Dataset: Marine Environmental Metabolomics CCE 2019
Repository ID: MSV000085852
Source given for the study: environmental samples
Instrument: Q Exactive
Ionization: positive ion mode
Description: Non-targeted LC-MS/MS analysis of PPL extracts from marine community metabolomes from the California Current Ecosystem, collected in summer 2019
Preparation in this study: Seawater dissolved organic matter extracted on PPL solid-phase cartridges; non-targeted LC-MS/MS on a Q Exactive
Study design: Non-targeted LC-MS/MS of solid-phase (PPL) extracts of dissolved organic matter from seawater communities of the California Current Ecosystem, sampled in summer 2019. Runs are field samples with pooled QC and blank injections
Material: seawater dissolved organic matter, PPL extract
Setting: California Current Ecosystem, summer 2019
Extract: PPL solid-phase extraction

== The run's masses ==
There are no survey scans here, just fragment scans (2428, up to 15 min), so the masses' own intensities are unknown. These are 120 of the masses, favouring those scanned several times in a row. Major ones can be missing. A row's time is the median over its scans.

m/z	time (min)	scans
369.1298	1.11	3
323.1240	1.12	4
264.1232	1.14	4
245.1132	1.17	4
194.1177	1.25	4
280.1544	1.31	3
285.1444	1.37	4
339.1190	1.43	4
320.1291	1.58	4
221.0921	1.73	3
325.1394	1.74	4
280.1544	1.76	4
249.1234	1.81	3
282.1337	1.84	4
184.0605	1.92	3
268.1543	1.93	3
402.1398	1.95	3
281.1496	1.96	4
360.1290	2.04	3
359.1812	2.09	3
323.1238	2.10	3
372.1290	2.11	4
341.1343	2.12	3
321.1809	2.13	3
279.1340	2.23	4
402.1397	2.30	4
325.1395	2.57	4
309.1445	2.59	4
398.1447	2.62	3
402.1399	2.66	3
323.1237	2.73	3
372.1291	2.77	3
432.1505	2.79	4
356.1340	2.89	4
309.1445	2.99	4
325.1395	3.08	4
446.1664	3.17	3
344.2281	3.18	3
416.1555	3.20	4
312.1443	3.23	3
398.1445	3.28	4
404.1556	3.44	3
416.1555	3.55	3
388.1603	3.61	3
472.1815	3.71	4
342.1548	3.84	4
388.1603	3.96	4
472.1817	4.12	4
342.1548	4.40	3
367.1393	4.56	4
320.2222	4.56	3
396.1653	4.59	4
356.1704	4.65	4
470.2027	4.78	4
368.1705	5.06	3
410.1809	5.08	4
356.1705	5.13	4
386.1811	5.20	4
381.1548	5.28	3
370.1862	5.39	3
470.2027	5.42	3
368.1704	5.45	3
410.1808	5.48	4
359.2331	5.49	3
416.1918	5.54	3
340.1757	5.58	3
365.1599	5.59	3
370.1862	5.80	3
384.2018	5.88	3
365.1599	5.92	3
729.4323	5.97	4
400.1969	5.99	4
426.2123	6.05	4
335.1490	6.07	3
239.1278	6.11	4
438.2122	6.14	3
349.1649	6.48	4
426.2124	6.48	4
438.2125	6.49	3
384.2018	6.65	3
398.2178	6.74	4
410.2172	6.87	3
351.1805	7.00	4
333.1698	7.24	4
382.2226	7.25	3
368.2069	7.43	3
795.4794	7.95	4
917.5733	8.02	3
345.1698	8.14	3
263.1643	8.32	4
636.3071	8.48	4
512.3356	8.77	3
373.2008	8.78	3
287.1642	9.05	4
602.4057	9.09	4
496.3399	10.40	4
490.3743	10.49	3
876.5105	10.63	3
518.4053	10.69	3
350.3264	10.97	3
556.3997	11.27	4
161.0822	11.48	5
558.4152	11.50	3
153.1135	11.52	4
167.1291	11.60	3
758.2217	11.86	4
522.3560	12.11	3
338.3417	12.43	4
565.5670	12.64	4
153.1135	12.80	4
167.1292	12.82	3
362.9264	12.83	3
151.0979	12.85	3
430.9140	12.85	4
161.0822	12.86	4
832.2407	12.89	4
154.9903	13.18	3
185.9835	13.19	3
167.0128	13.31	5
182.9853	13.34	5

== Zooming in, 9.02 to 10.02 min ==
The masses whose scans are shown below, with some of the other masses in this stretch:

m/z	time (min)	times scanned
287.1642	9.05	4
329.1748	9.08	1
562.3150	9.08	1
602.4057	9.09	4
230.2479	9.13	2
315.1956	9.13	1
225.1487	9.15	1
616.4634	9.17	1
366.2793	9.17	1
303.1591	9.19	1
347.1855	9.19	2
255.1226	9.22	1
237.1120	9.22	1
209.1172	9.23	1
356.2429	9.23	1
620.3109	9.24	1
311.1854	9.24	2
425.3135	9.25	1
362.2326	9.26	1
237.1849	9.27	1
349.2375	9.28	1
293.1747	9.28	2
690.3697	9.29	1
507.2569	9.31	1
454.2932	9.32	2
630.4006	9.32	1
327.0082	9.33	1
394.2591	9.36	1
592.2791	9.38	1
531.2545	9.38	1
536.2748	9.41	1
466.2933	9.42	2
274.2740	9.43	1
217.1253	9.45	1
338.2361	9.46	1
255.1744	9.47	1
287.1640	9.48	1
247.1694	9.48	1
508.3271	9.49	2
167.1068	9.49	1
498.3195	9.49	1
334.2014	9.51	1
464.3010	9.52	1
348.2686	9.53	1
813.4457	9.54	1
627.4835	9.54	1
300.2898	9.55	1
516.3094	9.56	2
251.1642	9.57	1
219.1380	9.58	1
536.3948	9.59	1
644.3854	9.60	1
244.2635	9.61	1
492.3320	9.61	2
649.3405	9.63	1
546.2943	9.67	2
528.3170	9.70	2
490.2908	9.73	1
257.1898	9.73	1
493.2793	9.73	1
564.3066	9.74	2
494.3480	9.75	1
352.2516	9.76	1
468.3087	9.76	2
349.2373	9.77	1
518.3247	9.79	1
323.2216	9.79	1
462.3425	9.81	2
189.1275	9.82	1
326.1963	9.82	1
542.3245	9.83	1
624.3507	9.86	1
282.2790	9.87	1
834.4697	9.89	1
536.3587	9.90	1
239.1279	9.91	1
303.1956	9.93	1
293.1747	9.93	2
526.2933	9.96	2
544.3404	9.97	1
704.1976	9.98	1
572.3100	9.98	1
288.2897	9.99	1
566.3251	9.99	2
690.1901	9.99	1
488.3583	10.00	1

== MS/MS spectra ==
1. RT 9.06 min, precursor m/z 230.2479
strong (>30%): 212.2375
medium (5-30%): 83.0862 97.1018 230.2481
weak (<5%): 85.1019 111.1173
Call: Likely formula C14H31NO ([M+H]+, ion C14H32NO+). Estimated probability 0.99.
Assigned peaks:
  230.2481 = C14H32NO+ precursor
  212.2375 = C14H30N+ (H2O lost)
  97.1018 = C7H13+
  83.0862 = C6H11+

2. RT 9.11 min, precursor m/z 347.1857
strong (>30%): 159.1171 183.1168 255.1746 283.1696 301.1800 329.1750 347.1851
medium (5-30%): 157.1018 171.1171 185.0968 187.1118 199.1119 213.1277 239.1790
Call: Composition C20H27O5+; not identified further. Estimated probability 1.00.
Assigned peaks:
  347.1851 = C20H27O5+ precursor
  329.1750 = C20H25O4+ (H2O lost)
  283.1696 = C19H23O2+ (CH2O2 + H2O lost)
  255.1746 = C18H23O+ (C2H4O4 lost)
  213.1277 = C15H17O+
  199.1119 = C14H15O+
  187.1118 = C13H15O+
  185.0968 = C13H13O+
  183.1168 = C14H15+
  171.1171 = C13H15+
  159.1171 = C12H15+
  157.1018 = C12H13+

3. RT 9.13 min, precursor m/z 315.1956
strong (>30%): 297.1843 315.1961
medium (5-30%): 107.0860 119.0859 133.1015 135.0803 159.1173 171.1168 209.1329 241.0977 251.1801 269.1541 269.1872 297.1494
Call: Composition C20H27O3+; not identified further. Estimated probability 1.00.
Assigned peaks:
  315.1961 = C20H27O3+ precursor
  269.1541 = C18H21O2+ (C2H6O lost)
  251.1801 = C19H23+ (CH2O2 + H2O lost)
  209.1329 = C16H17+
  171.1168 = C13H15+
  159.1173 = C12H15+
  135.0803 = C9H11O+
  119.0859 = C9H11+
  107.0860 = C8H11+

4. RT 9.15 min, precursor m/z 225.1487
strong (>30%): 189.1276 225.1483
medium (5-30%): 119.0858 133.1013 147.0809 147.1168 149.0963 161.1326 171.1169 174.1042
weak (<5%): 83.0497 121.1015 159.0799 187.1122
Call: Composition C13H21O3+; not identified further. Estimated probability 1.00.
Assigned peaks:
  225.1483 = C13H21O3+ precursor
  189.1276 = C13H17O+ (2 H2O lost)
  174.1042 = C12H14O+•
  171.1169 = C13H15+ (3 H2O lost)
  161.1326 = C12H17+ (CH2O2 + H2O lost)
  149.0963 = C10H13O+ (C3H8O2 lost)
  147.1168 = C11H15+ (C2H6O3 lost)
  147.0809 = C10H11O+
  121.1015 = C9H13+
  119.0858 = C9H11+
  83.0497 = C5H7O+

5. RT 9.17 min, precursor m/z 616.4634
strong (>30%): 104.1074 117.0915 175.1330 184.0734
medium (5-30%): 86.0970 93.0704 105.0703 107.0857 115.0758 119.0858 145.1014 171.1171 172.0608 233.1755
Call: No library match. No confident formula. Fragments with one fitting formula: 171.1171 C13H15+, 119.0858 C9H11+, 117.0915 C6H13O2+, 115.0758 C6H11O2+, 107.0857 C8H11+, 105.0703 C8H9+, 104.1074 C5H14NO+, 93.0704 C7H9+, 86.0970 C5H12N+.

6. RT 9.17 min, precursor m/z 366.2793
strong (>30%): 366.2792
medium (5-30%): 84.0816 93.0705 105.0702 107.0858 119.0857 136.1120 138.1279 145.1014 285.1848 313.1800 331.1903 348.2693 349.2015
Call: Ion formula probably C25H36NO+. A better scan would help confirm this. Estimated probability 0.77.
Assigned peaks:
  366.2792 = C25H36NO+ precursor
  348.2693 = C25H34N+ (H2O lost)
  138.1279 = C9H16N+
  136.1120 = C9H14N+
  119.0857 = C9H11+
  107.0858 = C8H11+
  105.0702 = C8H9+
  93.0705 = C7H9+
  84.0816 = C5H10N+

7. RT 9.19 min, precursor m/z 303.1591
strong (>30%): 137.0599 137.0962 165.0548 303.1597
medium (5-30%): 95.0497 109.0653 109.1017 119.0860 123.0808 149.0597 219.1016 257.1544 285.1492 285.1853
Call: Composition C18H23O4+; not identified further. Estimated probability 1.00.
Assigned peaks:
  303.1597 = C18H23O4+ precursor
  285.1492 = C18H21O3+ (H2O lost)
  257.1544 = C17H21O2+ (CH2O2 lost)
  219.1016 = C13H15O3+ (C5H8O lost)
  165.0548 = C9H9O3+
  149.0597 = C9H9O2+
  137.0962 = C9H13O+
  137.0599 = C8H9O2+
  123.0808 = C8H11O+
  119.0860 = C9H11+
  109.1017 = C8H13+
  109.0653 = C7H9O+
  95.0497 = C6H7O+

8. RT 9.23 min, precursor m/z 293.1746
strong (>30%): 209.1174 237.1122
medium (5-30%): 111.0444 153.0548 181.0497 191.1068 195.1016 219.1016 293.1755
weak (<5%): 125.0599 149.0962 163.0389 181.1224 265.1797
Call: Likely formula C17H24O4 ([M+H]+, ion C17H25O4+). Estimated probability 0.83.
Assigned peaks:
  293.1755 = C17H25O4+ precursor
  237.1122 = C13H17O4+ (C4H8 lost)
  219.1016 = C13H15O3+ (C4H10O lost)
  209.1174 = C12H17O3+ (C5H8O lost)
  195.1016 = C11H15O3+ (C6H10O lost)
  191.1068 = C12H15O2+
  181.1224 = C11H17O2+
  181.0497 = C9H9O4+
  163.0389 = C9H7O3+
  153.0548 = C8H9O3+
  149.0962 = C10H13O+
  125.0599 = C7H9O2+
  111.0444 = C6H7O2+

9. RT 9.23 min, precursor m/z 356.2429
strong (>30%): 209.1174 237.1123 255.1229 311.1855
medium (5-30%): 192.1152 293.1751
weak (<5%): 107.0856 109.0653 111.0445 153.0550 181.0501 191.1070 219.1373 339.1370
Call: Likely formula C19H30O5 ([M+NH4]+, ion C19H34NO5+).

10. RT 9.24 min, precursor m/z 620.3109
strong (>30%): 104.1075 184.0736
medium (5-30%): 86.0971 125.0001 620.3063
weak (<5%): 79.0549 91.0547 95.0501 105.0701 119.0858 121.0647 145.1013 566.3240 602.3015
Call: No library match. No confident formula. Fragments with one fitting formula: 104.1075 C5H14NO+, 86.0971 C5H12N+.

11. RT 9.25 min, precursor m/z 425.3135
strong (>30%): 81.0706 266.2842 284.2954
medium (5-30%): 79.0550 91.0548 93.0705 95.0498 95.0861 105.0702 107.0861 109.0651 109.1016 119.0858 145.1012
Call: Likely formula C20H45N2O5P ([M+H]+, ion C20H46N2O5P+). Estimated probability 0.89.
Chance of each structure for C20H45N2O5P [M+H]+:
  CCCCCCCCCCCCCCCC(O)C(N)COP(=O)(O)OCCN (in silico) (0.10)
  none of these (0.90)
Assigned peaks:
  284.2954 = C18H38NO+
  119.0858 = C9H11+
  109.1016 = C8H13+
  109.0651 = C7H9O+
  107.0861 = C8H11+
  105.0702 = C8H9+
  95.0861 = C7H11+
  95.0498 = C6H7O+
  93.0705 = C7H9+
  91.0548 = C7H7+
  81.0706 = C6H9+
  79.0550 = C6H7+

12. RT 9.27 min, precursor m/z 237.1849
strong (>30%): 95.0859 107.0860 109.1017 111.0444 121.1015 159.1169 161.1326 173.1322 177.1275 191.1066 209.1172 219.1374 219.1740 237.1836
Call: Composition C15H25O2+; not identified further. A better scan would help confirm this. Estimated probability 0.98.
Assigned peaks:
  237.1836 = C15H25O2+ precursor
  177.1275 = C12H17O+ (C3H8O lost)
  173.1322 = C13H17+
  161.1326 = C12H17+ (C3H8O2 lost)
  159.1169 = C12H15+
  121.1015 = C9H13+
  111.0444 = C6H7O2+
  109.1017 = C8H13+
  107.0860 = C8H11+
  95.0859 = C7H11+

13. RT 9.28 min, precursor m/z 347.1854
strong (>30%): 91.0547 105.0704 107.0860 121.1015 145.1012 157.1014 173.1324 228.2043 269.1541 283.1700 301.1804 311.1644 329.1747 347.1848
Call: Composition C20H27O5+; not identified further. Estimated probability 1.00.
Assigned peaks:
  347.1848 = C20H27O5+ precursor
  301.1804 = C19H25O3+ (CH2O2 lost)
  283.1700 = C19H23O2+ (CH2O2 + H2O lost)
  269.1541 = C18H21O2+ (C2H6O3 lost)
  173.1324 = C13H17+
  157.1014 = C12H13+
  121.1015 = C9H13+
  107.0860 = C8H11+
  105.0704 = C8H9+
  91.0547 = C7H7+

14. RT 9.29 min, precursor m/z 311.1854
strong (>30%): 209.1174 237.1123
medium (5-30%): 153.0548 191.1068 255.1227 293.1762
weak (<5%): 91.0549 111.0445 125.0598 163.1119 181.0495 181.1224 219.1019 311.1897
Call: Ion formula probably C17H27O5+. Estimated probability 0.83.
Assigned peaks:
  311.1897 = C17H27O5+ precursor
  293.1762 = C17H25O4+ (H2O lost)
  237.1123 = C13H17O4+ (C4H10O lost)
  209.1174 = C12H17O3+
  191.1068 = C12H15O2+
  153.0548 = C8H9O3+
  111.0445 = C6H7O2+

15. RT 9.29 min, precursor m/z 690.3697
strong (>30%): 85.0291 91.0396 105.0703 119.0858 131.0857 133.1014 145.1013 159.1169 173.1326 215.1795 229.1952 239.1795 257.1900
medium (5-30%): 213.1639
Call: Ion formula probably C33H56NO14+.
Assigned peaks:
  239.1795 = C18H23+
  229.1952 = C17H25+
  215.1795 = C16H23+
  213.1639 = C16H21+
  173.1326 = C13H17+
  159.1169 = C12H15+
  131.0857 = C10H11+
  119.0858 = C9H11+
  105.0703 = C8H9+
  91.0396 = C3H7O3+
  85.0291 = C4H5O2+

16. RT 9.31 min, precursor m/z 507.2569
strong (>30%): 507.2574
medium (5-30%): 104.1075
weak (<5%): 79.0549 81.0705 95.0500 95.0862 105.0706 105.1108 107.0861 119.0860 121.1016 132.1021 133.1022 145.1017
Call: Composition C25H40NaO9+; not identified further. Another ion of the same compound would help confirm this.

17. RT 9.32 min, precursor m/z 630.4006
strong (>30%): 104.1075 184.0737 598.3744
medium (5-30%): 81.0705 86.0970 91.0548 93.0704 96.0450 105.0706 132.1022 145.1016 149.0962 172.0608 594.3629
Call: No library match. Candidate ion formulas, none certain: C36H56NO8+, score 0.80. Assuming C36H56NO8+: assigned ions: 598.3744 C35H52NO7+, 172.0608 C7H10NO4+, 149.0962 C10H13O+, 132.1022 C6H14NO2+, 105.0706 C8H9+, 104.1075 C5H14NO+, 96.0450 C5H6NO+, 93.0704 C7H9+, 91.0548 C7H7+, 86.0970 C5H12N+, 81.0705 C6H9+.

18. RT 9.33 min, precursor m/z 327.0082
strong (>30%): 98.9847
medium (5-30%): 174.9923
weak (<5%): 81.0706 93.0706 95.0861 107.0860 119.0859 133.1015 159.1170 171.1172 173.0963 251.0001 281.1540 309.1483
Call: Ion formula probably C9H19Cl3O4P+.

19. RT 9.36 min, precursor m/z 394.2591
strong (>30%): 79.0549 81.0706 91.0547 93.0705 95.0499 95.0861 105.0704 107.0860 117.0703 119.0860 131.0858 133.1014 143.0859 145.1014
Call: Likely formula C22H32O5 ([M+NH4]+, ion C22H36NO5+). Estimated probability 0.94.
Assigned peaks:
  143.0859 = C11H11+
  131.0858 = C10H11+
  119.0860 = C9H11+
  117.0703 = C9H9+
  107.0860 = C8H11+
  105.0704 = C8H9+
  95.0861 = C7H11+
  95.0499 = C6H7O+
  93.0705 = C7H9+
  91.0547 = C7H7+
  81.0706 = C6H9+
  79.0549 = C6H7+

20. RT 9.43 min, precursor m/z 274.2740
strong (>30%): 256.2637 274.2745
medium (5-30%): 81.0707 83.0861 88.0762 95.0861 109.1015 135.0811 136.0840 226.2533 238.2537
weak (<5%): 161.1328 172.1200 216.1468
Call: Likely formula C16H35NO2 ([M+H]+, ion C16H36NO2+). Estimated probability 0.79.
Assigned peaks:
  274.2745 = C16H36NO2+ precursor
  256.2637 = C16H34NO+ (H2O lost)
  238.2537 = C16H32N+ (2 H2O lost)
  226.2533 = C15H32N+ (CH4O2 lost)
  109.1015 = C8H13+
  95.0861 = C7H11+
  88.0762 = C4H10NO+
  83.0861 = C6H11+
  81.0707 = C6H9+

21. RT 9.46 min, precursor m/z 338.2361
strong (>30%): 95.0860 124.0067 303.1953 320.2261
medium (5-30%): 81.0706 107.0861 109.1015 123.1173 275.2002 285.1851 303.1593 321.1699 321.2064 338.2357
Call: Likely formula C16H35NO4S ([M+H]+, ion C16H36NO4S+). Estimated probability 0.96. Likely class: Organic sulfonic acids and derivatives.
Chance of each structure for C16H35NO4S [M+H]+:
  CCCCCCCCCCCCCC(O)C(N)CS(=O)(=O)O (in silico) (0.12)
  none of these (0.88)
Assigned peaks:
  338.2357 = C16H36NO4S+ precursor
  320.2261 = C16H34NO3S+ (H2O lost)
  124.0067 = C2H6NO3S+
  123.1173 = C9H15+
  109.1015 = C8H13+
  107.0861 = C8H11+
  95.0860 = C7H11+
  81.0706 = C6H9+

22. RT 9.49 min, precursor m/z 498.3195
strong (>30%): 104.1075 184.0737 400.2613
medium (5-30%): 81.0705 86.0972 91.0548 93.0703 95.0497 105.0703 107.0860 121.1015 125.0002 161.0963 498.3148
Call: Likely formula C23H48NO8P ([M+H]+, ion C23H49NO8P+). Estimated probability 0.95.
Assigned peaks:
  184.0737 = C5H15NO4P+
  161.0963 = C11H13O+
  125.0002 = C2H6O4P+
  121.1015 = C9H13+
  107.0860 = C8H11+
  105.0703 = C8H9+
  104.1075 = C5H14NO+
  95.0497 = C6H7O+
  93.0703 = C7H9+
  91.0548 = C7H7+
  86.0972 = C5H12N+
  81.0705 = C6H9+

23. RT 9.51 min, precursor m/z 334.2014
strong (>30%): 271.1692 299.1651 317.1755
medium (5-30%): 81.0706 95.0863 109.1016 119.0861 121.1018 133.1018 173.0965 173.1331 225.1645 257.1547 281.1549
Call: Likely formula C19H24O4 ([M+NH4]+, ion C19H28NO4+). Estimated probability 0.96.
Assigned peaks:
  317.1755 = C19H25O4+ (NH3 lost)
  299.1651 = C19H23O3+ (H2O + NH3 lost)
  281.1549 = C19H21O2+ (2 H2O + NH3 lost)
  257.1547 = C17H21O2+ (C2H7NO2 lost)
  225.1645 = C17H21+
  173.1331 = C13H17+
  173.0965 = C12H13O+
  121.1018 = C9H13+
  119.0861 = C9H11+
  109.1016 = C8H13+
  95.0863 = C7H11+
  81.0706 = C6H9+

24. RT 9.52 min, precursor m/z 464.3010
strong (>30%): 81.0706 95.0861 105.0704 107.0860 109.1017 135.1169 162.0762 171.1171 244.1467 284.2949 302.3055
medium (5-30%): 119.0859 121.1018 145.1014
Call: Composition C26H42NO6+; not identified further. Estimated probability 1.00.
Assigned peaks:
  244.1467 = C16H20O2+•
  171.1171 = C13H15+
  162.0762 = C6H12NO4+
  135.1169 = C10H15+
  121.1018 = C9H13+
  119.0859 = C9H11+
  109.1017 = C8H13+
  107.0860 = C8H11+
  105.0704 = C8H9+
  95.0861 = C7H11+
  81.0706 = C6H9+

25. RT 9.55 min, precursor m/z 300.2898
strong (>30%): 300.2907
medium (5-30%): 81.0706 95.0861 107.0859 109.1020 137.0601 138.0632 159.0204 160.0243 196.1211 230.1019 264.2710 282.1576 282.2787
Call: Ion formula probably C18H38NO2+.

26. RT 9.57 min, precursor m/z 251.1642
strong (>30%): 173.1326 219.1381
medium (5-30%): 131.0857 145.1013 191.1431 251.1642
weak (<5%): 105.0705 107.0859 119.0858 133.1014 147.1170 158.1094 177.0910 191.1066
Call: Likely formula C15H22O3 ([M+H]+, ion C15H23O3+). Estimated probability 0.96.
Chance of each structure for C15H22O3 [M+H]+:
  C=C1C2CCC(C)(C)C1CCC(=O)C2C(=O)OC (0.06)
  3-(2-adamantyl)-2-(methoxymethyl)prop-2-enoic acid, COCC(=CC1C2CC3CC(C2)CC1C3)C(=O)O (0.04)
  none of these (0.90)
Assigned peaks:
  251.1642 = C15H23O3+ precursor
  219.1381 = C14H19O2+ (CH4O lost)
  191.1431 = C13H19O+ (C2H4O2 lost)
  173.1326 = C13H17+ (C2H6O3 lost)
  131.0857 = C10H11+

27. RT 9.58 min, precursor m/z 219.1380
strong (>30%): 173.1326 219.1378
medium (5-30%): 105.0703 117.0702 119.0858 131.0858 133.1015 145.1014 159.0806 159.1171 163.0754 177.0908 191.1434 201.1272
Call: Composition C14H19O2+; not identified further. Estimated probability 1.00.
Assigned peaks:
  219.1378 = C14H19O2+ precursor
  191.1434 = C13H19O+ (CO lost)
  177.0908 = C11H13O2+ (C3H6 lost)
  173.1326 = C13H17+ (CH2O2 lost)
  163.0754 = C10H11O2+ (C4H8 lost)
  159.1171 = C12H15+ (C2H4O2 lost)
  159.0806 = C11H11O+ (C3H8O lost)
  131.0858 = C10H11+ (C4H8O2 lost)
  119.0858 = C9H11+
  117.0702 = C9H9+
  105.0703 = C8H9+

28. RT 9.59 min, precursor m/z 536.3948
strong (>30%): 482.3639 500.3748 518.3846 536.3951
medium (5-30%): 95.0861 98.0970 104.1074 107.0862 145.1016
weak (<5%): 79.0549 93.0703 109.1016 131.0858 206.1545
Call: Likely formula C31H53NO6 ([M+H]+, ion C31H54NO6+). Estimated probability 0.86.
Assigned peaks:
  536.3951 = C31H54NO6+ precursor
  518.3846 = C31H52NO5+ (H2O lost)
  500.3748 = C31H50NO4+ (2 H2O lost)
  482.3639 = C31H48NO3+ (3 H2O lost)
  206.1545 = C13H20NO+
  131.0858 = C10H11+
  109.1016 = C8H13+
  107.0862 = C8H11+
  104.1074 = C5H14NO+
  98.0970 = C6H12N+
  95.0861 = C7H11+
  93.0703 = C7H9+
  79.0549 = C6H7+

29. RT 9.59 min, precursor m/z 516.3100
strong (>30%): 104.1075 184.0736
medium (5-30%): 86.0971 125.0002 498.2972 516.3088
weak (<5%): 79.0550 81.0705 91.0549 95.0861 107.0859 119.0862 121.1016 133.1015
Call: LPC 18:4, C26H46NO7P, [M+H]+; lysophosphatidylcholine by its class-specific fragments.
Assigned peaks:
  516.3088 = C26H47NO7P+ precursor
  184.0736 = C5H15NO4P+
  125.0002 = C2H6O4P+
  104.1075 = C5H14NO+
  86.0971 = C5H12N+

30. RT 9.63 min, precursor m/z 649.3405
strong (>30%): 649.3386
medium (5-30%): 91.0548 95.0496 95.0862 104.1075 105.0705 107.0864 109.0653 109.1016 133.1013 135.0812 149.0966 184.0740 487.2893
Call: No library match. No confident formula. Mass differences fit C6H10O5 to 487.2893. Fragments with one fitting formula: 149.0966 C10H13O+, 135.0812 C9H11O+, 109.1016 C8H13+, 109.0653 C7H9O+, 107.0864 C8H11+, 105.0705 C8H9+, 104.1075 C5H14NO+, 95.0862 C7H11+, 95.0496 C6H7O+, 91.0548 C7H7+.

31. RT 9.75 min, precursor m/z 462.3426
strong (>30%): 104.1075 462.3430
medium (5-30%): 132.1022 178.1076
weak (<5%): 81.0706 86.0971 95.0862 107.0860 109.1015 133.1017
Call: Composition C24H48NO7+; not identified further. Estimated probability 0.90.
Assigned peaks:
  462.3430 = C24H48NO7+ precursor
  178.1076 = C7H16NO4+
  132.1022 = C6H14NO2+
  104.1075 = C5H14NO+
  86.0971 = C5H12N+

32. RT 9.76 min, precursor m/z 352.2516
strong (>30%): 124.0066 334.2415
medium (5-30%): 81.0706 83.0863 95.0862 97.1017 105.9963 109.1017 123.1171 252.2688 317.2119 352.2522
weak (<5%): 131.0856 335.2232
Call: Likely formula C17H37NO4S ([M+H]+, ion C17H38NO4S+). Estimated probability 0.97.
Assigned peaks:
  352.2522 = C17H38NO4S+ precursor
  334.2415 = C17H36NO3S+ (H2O lost)
  252.2688 = C17H34N+
  124.0066 = C2H6NO3S+
  123.1171 = C9H15+
  109.1017 = C8H13+
  105.9963 = C2H4NO2S+
  97.1017 = C7H13+
  95.0862 = C7H11+
  83.0863 = C6H11+
  81.0706 = C6H9+

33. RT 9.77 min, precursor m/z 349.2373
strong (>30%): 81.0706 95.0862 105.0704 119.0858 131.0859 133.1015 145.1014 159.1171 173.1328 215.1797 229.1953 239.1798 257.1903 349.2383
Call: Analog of 7-hydroxy-10-(hydroxymethyl)-4,8,11,15-tetramethylbicyclo[11.2.0]pentadeca-4,8,14-trien-6-one (CC1=CC(=O)C(O)C(C)=CC(CO)C(C)CC2C=C(C)C2CC1); mass difference +30.0106, +CH2O. (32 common, 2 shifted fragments) Likely C21H32O4, observed as [M+H]+. The scaffold is a hypothesis.
Assigned peaks:
  349.2383 = C21H33O4+ precursor
  257.1903 = C18H25O+ (C3H8O3 lost)
  173.1328 = C13H17+
  159.1171 = C12H15+
  131.0859 = C10H11+
  119.0858 = C9H11+
  105.0704 = C8H9+
  95.0862 = C7H11+
  81.0706 = C6H9+

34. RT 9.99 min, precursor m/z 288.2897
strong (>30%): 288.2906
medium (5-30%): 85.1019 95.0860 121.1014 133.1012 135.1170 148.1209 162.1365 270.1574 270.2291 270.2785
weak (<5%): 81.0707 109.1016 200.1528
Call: Ion formula probably C17H38NO2+.

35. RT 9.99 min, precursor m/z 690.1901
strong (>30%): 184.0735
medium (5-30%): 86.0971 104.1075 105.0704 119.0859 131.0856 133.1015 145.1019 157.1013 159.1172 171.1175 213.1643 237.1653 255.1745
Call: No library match. No confident formula. Fragments with one fitting formula: 171.1175 C13H15+, 159.1172 C12H15+, 157.1013 C12H13+, 131.0856 C10H11+, 119.0859 C9H11+, 105.0704 C8H9+, 104.1075 C5H14NO+, 86.0971 C5H12N+.

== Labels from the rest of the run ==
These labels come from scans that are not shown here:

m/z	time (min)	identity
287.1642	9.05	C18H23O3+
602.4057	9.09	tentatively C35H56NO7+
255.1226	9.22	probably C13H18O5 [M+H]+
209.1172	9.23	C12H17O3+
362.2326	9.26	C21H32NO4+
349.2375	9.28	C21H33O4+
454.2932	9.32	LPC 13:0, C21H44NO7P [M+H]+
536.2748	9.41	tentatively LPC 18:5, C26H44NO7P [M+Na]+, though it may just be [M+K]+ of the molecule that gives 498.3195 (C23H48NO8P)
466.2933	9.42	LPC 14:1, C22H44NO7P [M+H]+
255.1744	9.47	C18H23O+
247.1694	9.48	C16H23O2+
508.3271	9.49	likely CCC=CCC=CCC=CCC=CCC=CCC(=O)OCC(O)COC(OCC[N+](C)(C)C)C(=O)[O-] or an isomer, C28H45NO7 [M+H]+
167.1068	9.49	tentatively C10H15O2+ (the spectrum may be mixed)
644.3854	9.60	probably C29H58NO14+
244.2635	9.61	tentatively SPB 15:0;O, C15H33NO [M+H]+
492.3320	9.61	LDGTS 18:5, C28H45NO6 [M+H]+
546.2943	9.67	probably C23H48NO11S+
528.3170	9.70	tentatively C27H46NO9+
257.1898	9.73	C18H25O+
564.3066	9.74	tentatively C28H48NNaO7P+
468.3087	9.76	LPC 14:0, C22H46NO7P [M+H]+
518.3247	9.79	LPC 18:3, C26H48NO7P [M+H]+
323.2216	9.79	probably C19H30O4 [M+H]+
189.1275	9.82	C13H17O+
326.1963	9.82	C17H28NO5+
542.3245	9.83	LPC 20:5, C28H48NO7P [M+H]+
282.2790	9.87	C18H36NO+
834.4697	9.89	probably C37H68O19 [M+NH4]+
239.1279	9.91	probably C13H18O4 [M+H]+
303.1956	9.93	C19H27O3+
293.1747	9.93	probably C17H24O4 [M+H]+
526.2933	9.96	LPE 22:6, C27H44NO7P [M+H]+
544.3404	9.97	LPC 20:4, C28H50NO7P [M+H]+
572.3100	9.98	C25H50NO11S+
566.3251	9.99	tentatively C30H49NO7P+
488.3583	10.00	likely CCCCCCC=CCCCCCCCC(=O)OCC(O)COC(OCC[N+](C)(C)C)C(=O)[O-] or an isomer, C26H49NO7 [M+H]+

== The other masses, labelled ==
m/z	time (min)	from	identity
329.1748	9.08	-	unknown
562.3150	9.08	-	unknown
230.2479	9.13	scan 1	probably C14H31NO [M+H]+
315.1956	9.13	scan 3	C20H27O3+
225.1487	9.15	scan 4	C13H21O3+
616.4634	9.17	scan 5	unknown
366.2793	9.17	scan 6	tentatively C25H36NO+
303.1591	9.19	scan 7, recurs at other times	C18H23O4+ (perhaps background, or a peak's tail)
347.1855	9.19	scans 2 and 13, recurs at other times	C20H27O5+ (perhaps background, or a peak's tail)
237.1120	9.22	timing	probably [M+H-H2O]+ of the molecule that gives 255.1226 (C13H18O5)
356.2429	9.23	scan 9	probably C19H30O5 [M+NH4]+
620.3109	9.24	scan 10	unknown
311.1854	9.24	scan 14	tentatively C17H27O5+
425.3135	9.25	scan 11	probably C20H45N2O5P [M+H]+
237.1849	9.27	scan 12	probably C15H25O2+
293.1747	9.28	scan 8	probably C17H24O4 [M+H]+
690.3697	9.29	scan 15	tentatively C33H56NO14+
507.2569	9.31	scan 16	probably C25H40NaO9+
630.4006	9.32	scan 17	unknown
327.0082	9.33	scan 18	tentatively C9H19Cl3O4P+
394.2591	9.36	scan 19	probably C22H32O5 [M+NH4]+
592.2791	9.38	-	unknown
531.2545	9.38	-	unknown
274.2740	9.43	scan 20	probably C16H35NO2 [M+H]+
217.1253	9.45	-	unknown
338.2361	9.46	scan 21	probably C16H35NO4S [M+H]+
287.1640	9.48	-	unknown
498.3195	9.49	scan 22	probably C23H48NO8P [M+H]+
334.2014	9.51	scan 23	probably C19H24O4 [M+NH4]+
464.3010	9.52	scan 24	C26H42NO6+
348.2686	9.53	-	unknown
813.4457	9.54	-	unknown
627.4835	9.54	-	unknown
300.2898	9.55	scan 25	tentatively C18H38NO2+
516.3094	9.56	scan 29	LPC 18:4, C26H46NO7P [M+H]+
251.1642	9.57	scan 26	probably C15H22O3 [M+H]+
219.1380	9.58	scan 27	C14H19O2+
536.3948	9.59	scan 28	probably C31H53NO6 [M+H]+
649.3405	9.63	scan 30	unknown
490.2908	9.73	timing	probably [M+Na]+ of the molecule that gives 468.3087 (LPC 14:0)
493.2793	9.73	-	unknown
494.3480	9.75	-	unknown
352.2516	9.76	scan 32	probably C17H37NO4S [M+H]+
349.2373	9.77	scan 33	probably C21H32O4 [M+H]+
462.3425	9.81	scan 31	C24H48NO7+
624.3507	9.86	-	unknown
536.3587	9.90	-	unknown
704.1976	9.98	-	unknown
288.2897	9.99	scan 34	tentatively C17H38NO2+
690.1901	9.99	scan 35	unknown

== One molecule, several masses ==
- At 9.22 min, 2 masses probably come from one molecule, C13H18O5: 255.1226 [M+H]+ and 237.1120 [M+H-H2O]+.
- At 9.76 min, 2 masses probably come from one molecule, LPC 14:0 (C22H46NO7P): 468.3087 [M+H]+ and 490.2908 [M+Na]+.